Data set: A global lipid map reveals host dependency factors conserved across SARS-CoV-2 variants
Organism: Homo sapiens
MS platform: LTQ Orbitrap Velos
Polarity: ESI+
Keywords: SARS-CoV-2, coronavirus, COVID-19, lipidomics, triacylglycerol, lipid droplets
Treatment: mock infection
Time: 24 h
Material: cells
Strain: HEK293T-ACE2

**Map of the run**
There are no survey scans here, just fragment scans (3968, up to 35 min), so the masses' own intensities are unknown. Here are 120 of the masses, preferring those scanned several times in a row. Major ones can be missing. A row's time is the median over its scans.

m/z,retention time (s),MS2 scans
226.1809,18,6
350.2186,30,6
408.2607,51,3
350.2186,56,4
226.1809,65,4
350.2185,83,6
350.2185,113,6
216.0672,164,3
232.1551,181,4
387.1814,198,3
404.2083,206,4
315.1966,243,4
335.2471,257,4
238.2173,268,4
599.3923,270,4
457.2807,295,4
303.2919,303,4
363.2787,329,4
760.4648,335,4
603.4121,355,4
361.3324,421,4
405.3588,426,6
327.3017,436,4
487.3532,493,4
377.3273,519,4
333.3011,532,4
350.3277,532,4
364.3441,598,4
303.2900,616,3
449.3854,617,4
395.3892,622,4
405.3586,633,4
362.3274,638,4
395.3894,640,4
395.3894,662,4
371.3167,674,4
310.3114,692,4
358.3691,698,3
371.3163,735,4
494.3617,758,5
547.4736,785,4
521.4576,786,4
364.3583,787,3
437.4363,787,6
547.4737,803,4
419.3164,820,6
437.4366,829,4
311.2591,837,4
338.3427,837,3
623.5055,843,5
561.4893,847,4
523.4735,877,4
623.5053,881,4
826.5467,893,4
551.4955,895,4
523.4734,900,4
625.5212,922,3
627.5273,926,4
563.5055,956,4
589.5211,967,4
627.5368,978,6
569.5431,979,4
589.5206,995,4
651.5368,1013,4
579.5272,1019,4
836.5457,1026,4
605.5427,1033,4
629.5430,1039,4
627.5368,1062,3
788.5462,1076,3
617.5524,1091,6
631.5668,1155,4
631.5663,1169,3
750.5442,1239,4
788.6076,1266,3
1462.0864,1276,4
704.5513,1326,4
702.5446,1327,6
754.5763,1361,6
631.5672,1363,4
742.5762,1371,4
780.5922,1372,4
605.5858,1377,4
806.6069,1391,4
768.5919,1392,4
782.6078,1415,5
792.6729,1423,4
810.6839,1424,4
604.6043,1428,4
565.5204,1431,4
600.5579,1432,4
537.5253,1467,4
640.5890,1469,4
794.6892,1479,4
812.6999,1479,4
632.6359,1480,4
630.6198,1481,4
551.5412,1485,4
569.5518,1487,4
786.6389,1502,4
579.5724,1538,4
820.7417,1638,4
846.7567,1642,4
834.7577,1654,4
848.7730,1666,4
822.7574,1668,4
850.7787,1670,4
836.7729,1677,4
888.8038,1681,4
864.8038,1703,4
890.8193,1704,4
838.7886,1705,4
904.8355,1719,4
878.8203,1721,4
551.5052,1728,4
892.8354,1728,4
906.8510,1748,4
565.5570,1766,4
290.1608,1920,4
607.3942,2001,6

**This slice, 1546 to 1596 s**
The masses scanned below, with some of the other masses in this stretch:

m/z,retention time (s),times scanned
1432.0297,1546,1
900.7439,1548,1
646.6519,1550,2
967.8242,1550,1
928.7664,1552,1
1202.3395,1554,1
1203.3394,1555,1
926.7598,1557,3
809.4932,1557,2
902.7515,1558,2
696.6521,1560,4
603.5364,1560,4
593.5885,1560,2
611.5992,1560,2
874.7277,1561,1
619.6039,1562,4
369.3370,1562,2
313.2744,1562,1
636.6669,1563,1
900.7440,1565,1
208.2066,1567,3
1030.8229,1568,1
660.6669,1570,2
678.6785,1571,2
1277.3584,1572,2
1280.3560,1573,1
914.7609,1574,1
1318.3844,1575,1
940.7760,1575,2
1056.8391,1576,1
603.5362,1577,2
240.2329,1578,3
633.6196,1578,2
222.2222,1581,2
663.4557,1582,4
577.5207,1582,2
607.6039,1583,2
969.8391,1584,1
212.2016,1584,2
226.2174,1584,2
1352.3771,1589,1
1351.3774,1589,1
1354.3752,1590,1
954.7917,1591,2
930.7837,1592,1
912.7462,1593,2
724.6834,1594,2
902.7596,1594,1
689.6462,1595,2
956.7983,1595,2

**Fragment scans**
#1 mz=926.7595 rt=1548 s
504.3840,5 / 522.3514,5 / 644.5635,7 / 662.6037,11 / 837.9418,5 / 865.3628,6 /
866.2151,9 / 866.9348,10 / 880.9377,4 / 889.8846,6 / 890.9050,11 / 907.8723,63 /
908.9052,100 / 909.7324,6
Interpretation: Ion formula probably C54H105NO8P+. Another ion of the same compound would help confirm this. Some main peaks are unassigned, so the spectrum may be mixed.

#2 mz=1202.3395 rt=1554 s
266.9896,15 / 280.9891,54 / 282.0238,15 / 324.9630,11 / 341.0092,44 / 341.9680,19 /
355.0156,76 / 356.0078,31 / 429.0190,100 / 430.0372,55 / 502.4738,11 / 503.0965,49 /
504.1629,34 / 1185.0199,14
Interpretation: Likely siloxane background ion. A better scan would help confirm this.

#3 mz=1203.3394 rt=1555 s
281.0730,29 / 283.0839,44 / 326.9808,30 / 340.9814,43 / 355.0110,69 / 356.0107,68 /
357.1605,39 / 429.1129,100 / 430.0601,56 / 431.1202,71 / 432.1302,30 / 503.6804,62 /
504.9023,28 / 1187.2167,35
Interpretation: Likely siloxane background ion. A better scan would help confirm this.

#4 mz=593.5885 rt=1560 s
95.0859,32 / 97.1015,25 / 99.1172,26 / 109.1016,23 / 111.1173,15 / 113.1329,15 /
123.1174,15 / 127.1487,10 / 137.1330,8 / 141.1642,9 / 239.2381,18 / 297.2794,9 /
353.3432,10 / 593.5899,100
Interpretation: Ion formula probably C39H77O3+. Another ion of the same compound would help confirm this.
Assigned peaks:
593.5899 C39H77O3+ precursor
353.3432 C23H45O2+
297.2794 C19H37O2+
239.2381 C16H31O+
141.1642 C10H21+
137.1330 C10H17+
127.1487 C9H19+
123.1174 C9H15+
113.1329 C8H17+
111.1173 C8H15+
109.1016 C8H13+
99.1172 C7H15+
97.1015 C7H13+
95.0859 C7H11+

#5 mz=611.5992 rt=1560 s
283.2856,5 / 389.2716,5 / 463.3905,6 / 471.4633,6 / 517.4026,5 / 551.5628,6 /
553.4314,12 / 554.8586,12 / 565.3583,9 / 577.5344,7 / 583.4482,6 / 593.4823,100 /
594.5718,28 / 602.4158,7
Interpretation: Ion formula probably C39H79O4+. A better scan would help confirm this.

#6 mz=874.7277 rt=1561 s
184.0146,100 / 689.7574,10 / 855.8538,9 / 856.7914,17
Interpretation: A weak lead: PC 42:0, C50H101NO8P, [M]+.
Assigned peaks:
689.7574 C48H97O+

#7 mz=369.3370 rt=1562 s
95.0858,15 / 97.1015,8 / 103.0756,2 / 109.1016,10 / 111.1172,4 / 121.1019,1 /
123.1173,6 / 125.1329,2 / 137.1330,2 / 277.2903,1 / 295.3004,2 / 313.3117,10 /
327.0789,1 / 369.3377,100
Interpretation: Ion formula C23H45O3+; adduct and structure open.
Assigned peaks:
369.3377 C23H45O3+ precursor
313.3117 C20H41O2+ (loss of C3H4O)
295.3004 C20H39O+ (loss of C3H6O2)
277.2903 C20H37+ (loss of C3H8O3)
137.1330 C10H17+
125.1329 C9H17+
123.1173 C9H15+
121.1019 C9H13+
111.1172 C8H15+
109.1016 C8H13+
103.0756 C5H11O2+
97.1015 C7H13+
95.0858 C7H11+

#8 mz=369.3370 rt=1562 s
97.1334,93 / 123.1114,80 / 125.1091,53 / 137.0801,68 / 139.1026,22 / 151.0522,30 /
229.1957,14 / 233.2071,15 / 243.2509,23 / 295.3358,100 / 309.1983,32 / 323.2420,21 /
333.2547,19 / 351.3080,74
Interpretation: Ion formula probably C23H45O3+. Some main peaks are unassigned, so the spectrum may be mixed.

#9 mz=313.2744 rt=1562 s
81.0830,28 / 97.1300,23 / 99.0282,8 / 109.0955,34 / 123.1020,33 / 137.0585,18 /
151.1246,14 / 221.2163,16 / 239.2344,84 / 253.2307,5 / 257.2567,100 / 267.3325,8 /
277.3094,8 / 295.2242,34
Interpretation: Ion formula C19H37O3+; adduct and structure open. A better scan would help confirm this. Some main peaks are unassigned, so the spectrum may be mixed.

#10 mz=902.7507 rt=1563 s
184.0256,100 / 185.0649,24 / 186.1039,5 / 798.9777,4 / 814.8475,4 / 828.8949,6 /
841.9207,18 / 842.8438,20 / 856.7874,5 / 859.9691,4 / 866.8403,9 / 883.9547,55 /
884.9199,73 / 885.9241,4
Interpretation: Ion formula probably C52H103NO8P+. The selected precursor is its M+2 isotope peak.

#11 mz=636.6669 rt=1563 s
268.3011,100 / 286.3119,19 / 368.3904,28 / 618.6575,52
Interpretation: Tentatively N-[(2S,3R)-3-hydroxyoctadecan-2-yl]tetracosanamide, CCCCCCCCCCCCCCCCCCCCCCCC(=O)NC(C)C(O)CCCCCCCCCCCCCCC or a related isomer (C42H85NO2, [M+H]+).
Assigned peaks:
618.6575 C42H84NO+ (loss of H2O)
368.3904 C24H50NO+
286.3119 C18H40NO+
268.3011 C18H38N+

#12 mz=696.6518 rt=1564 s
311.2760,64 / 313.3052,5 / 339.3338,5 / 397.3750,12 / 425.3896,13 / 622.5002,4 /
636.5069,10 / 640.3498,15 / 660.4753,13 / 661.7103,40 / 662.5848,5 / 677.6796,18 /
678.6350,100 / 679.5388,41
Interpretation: Ion formula C43H86NO5+; adduct and structure open.

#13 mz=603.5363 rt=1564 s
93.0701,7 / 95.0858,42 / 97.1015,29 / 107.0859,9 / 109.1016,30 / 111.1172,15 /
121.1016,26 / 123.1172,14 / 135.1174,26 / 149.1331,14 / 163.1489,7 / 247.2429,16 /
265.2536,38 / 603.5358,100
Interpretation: Ion C39H71O4+, likely [M+H-H2O]+ of C39H72O5; structure open.
Assigned peaks:
603.5358 C39H71O4+ precursor
265.2536 C18H33O+
247.2429 C18H31+
163.1489 C12H19+
149.1331 C11H17+
135.1174 C10H15+
123.1172 C9H15+
121.1016 C9H13+
111.1172 C8H15+
109.1016 C8H13+
107.0859 C8H11+
97.1015 C7H13+
95.0858 C7H11+
93.0701 C7H9+

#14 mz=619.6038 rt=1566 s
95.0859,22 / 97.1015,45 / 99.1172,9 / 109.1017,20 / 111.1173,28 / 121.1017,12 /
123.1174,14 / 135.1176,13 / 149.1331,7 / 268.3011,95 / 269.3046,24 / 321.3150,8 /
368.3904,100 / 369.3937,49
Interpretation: Low-mass fragments fit 149.1331 C11H17+, 135.1176 C10H15+, 123.1174 C9H15+, 121.1017 C9H13+, 111.1173 C8H15+, 109.1017 C8H13+, 99.1172 C7H15+, 97.1015 C7H13+, 95.0859 C7H11+.

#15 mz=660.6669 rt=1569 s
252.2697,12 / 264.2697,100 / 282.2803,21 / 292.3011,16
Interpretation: Cer 18:1;O2/26:0, C44H87NO3, [M+H-H2O]+; ceramide by its class-specific fragments.
Assigned peaks:
292.3011 C20H38N+
282.2803 C18H36NO+
264.2697 C18H34N+
252.2697 C17H34N+

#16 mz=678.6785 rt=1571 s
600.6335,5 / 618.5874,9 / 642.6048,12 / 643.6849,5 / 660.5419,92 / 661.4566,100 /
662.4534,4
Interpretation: Ion formula probably C44H88NO3+. A better scan would help confirm this. Some main peaks are unassigned, so the spectrum may be mixed.

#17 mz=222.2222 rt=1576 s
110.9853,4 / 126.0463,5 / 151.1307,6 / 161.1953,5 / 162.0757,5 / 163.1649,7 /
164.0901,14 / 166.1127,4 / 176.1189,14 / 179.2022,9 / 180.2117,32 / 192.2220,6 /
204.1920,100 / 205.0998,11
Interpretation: Ion formula probably C15H28N+. Some main peaks are unassigned, so the spectrum may be mixed.

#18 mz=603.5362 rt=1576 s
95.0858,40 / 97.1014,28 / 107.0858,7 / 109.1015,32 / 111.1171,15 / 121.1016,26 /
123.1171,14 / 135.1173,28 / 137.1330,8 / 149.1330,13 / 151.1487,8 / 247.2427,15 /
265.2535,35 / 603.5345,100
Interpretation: Ion C39H71O4+, likely [M+H-H2O]+ of C39H72O5; structure open. Class: Glycerolipids.
Assigned peaks:
603.5345 C39H71O4+ precursor
265.2535 C18H33O+
247.2427 C18H31+
151.1487 C11H19+
149.1330 C11H17+
137.1330 C10H17+
135.1173 C10H15+
123.1171 C9H15+
121.1016 C9H13+
111.1171 C8H15+
109.1015 C8H13+
107.0858 C8H11+
97.1014 C7H13+
95.0858 C7H11+

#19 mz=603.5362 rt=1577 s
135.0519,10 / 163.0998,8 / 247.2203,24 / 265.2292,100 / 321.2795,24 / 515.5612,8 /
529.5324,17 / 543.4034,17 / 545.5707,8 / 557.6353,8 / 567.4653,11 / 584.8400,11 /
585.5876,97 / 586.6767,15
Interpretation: Ion formula C39H71O4+; adduct and structure open. A better scan would help confirm this. Some main peaks are unassigned, so the spectrum may be mixed.

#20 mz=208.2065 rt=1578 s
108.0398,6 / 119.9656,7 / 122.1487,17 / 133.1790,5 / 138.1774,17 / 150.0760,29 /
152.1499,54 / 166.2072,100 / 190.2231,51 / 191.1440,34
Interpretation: Ion formula probably C14H26N+. Some main peaks are unassigned, so the spectrum may be mixed.

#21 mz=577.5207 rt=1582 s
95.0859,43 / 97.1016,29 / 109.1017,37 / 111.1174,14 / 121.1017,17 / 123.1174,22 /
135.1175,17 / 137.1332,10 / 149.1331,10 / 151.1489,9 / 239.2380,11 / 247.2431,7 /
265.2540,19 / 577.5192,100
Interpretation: Ion formula C37H69O4+; adduct and structure open.
Assigned peaks:
577.5192 C37H69O4+ precursor
265.2540 C18H33O+
247.2431 C18H31+
239.2380 C16H31O+
151.1489 C11H19+
149.1331 C11H17+
137.1332 C10H17+
135.1175 C10H15+
123.1174 C9H15+
121.1017 C9H13+
111.1174 C8H15+
109.1017 C8H13+
97.1016 C7H13+
95.0859 C7H11+

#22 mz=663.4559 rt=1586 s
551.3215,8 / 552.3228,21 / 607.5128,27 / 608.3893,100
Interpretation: Ion formula C42H64O4P+; adduct and structure open. A better scan would help confirm this. Some main peaks are unassigned, so the spectrum may be mixed.

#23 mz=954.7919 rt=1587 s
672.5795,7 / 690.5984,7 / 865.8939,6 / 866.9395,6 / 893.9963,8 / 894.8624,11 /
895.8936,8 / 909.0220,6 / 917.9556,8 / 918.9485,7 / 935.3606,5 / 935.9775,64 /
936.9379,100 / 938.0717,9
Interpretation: Ion formula probably C56H109NO8P+. Another ion of the same compound would help confirm this. Some main peaks are unassigned, so the spectrum may be mixed.

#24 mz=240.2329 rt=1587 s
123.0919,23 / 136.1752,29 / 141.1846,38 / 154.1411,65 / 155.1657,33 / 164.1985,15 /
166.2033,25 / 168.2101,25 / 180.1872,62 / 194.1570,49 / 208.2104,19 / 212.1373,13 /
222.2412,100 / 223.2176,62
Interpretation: Ion formula probably C15H30NO+. Some main peaks are unassigned, so the spectrum may be mixed.

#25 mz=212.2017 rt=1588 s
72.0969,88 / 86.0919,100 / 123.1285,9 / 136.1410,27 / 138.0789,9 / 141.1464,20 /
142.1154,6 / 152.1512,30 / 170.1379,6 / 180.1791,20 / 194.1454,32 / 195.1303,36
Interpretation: Ion formula C13H26NO+; adduct and structure open. A better scan would help confirm this. Some main peaks are unassigned, so the spectrum may be mixed.

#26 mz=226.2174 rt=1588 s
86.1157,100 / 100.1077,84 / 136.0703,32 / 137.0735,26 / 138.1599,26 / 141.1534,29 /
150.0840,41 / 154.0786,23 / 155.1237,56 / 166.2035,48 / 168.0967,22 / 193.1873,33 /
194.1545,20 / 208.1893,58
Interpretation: Ion formula probably C14H28NO+. A better scan would help confirm this. Some main peaks are unassigned, so the spectrum may be mixed.

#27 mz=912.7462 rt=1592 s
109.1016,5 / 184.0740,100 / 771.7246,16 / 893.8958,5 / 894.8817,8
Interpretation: Ion formula probably C53H103NO8P+.
Assigned peaks:
771.7246 C51H95O4+
184.0740 C5H15NO4P+
109.1016 C8H13+

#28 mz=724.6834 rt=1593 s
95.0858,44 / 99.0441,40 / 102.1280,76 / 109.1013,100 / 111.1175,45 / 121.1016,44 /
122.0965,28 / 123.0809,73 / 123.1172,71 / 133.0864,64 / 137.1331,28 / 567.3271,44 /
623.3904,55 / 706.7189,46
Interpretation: Ion formula C45H90NO5+; adduct and structure open.
Assigned peaks:
137.1331 C10H17+
123.1172 C9H15+
123.0809 C8H11O+
121.1016 C9H13+
111.1175 C8H15+
109.1013 C8H13+
99.0441 C5H7O2+
95.0858 C7H11+

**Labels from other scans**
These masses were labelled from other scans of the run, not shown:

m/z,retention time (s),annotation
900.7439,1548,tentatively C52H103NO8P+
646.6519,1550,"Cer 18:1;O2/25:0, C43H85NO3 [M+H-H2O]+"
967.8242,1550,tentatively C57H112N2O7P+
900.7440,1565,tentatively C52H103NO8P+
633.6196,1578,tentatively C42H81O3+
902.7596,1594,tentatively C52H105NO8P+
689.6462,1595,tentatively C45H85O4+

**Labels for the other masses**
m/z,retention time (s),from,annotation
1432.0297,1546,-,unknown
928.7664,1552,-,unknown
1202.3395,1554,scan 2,probably a siloxane background ion
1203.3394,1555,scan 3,probably a siloxane background ion
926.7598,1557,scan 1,tentatively C54H105NO8P+ (the spectrum may be mixed)
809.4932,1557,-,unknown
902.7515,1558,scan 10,perhaps an isotope peak of C52H103NO8P+
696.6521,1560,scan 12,probably C43H86NO5+
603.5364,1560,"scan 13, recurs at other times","probably C39H72O5 [M+H-H2O]+ (perhaps background, or a peak's tail)"
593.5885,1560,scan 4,tentatively C39H77O3+
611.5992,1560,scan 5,tentatively C39H79O4+
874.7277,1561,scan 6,"tentatively PC 42:0, C50H101NO8P [M]+"
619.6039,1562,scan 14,unknown
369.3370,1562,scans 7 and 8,C23H45O3+
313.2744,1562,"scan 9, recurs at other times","probably C19H37O3+ (the spectrum may be mixed) (perhaps background, or a peak's tail)"
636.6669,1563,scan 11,"tentatively N-[(2S,3R)-3-hydroxyoctadecan-2-yl]tetracosanamide or an isomer, C42H85NO2 [M+H]+"
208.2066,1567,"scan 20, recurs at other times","tentatively C14H26N+ (the spectrum may be mixed) (perhaps background, or a peak's tail)"
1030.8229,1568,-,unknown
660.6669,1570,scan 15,"Cer 18:1;O2/26:0, C44H87NO3 [M+H-H2O]+"
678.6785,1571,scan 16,tentatively C44H88NO3+ (the spectrum may be mixed)
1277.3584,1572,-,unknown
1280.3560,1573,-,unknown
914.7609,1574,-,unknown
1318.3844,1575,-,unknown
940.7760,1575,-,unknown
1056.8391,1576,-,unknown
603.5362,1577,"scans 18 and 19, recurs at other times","probably C39H72O5 [M+H-H2O]+ (perhaps background, or a peak's tail)"
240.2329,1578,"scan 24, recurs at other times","tentatively C15H30NO+ (the spectrum may be mixed) (perhaps background, or a peak's tail)"
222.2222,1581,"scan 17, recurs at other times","tentatively C15H28N+ (the spectrum may be mixed) (perhaps background, or a peak's tail)"
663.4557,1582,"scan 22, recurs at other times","probably C42H64O4P+ (the spectrum may be mixed) (perhaps background, or a peak's tail)"
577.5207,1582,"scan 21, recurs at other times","C37H69O4+ (perhaps background, or a peak's tail)"
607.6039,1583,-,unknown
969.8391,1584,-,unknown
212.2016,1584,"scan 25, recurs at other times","probably C13H26NO+ (the spectrum may be mixed) (perhaps background, or a peak's tail)"
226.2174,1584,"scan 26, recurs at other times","tentatively C14H28NO+ (the spectrum may be mixed) (perhaps background, or a peak's tail)"
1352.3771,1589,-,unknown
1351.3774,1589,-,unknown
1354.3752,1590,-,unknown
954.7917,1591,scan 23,tentatively C56H109NO8P+ (the spectrum may be mixed)
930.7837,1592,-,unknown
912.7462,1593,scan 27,tentatively C53H103NO8P+
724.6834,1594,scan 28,C45H90NO5+
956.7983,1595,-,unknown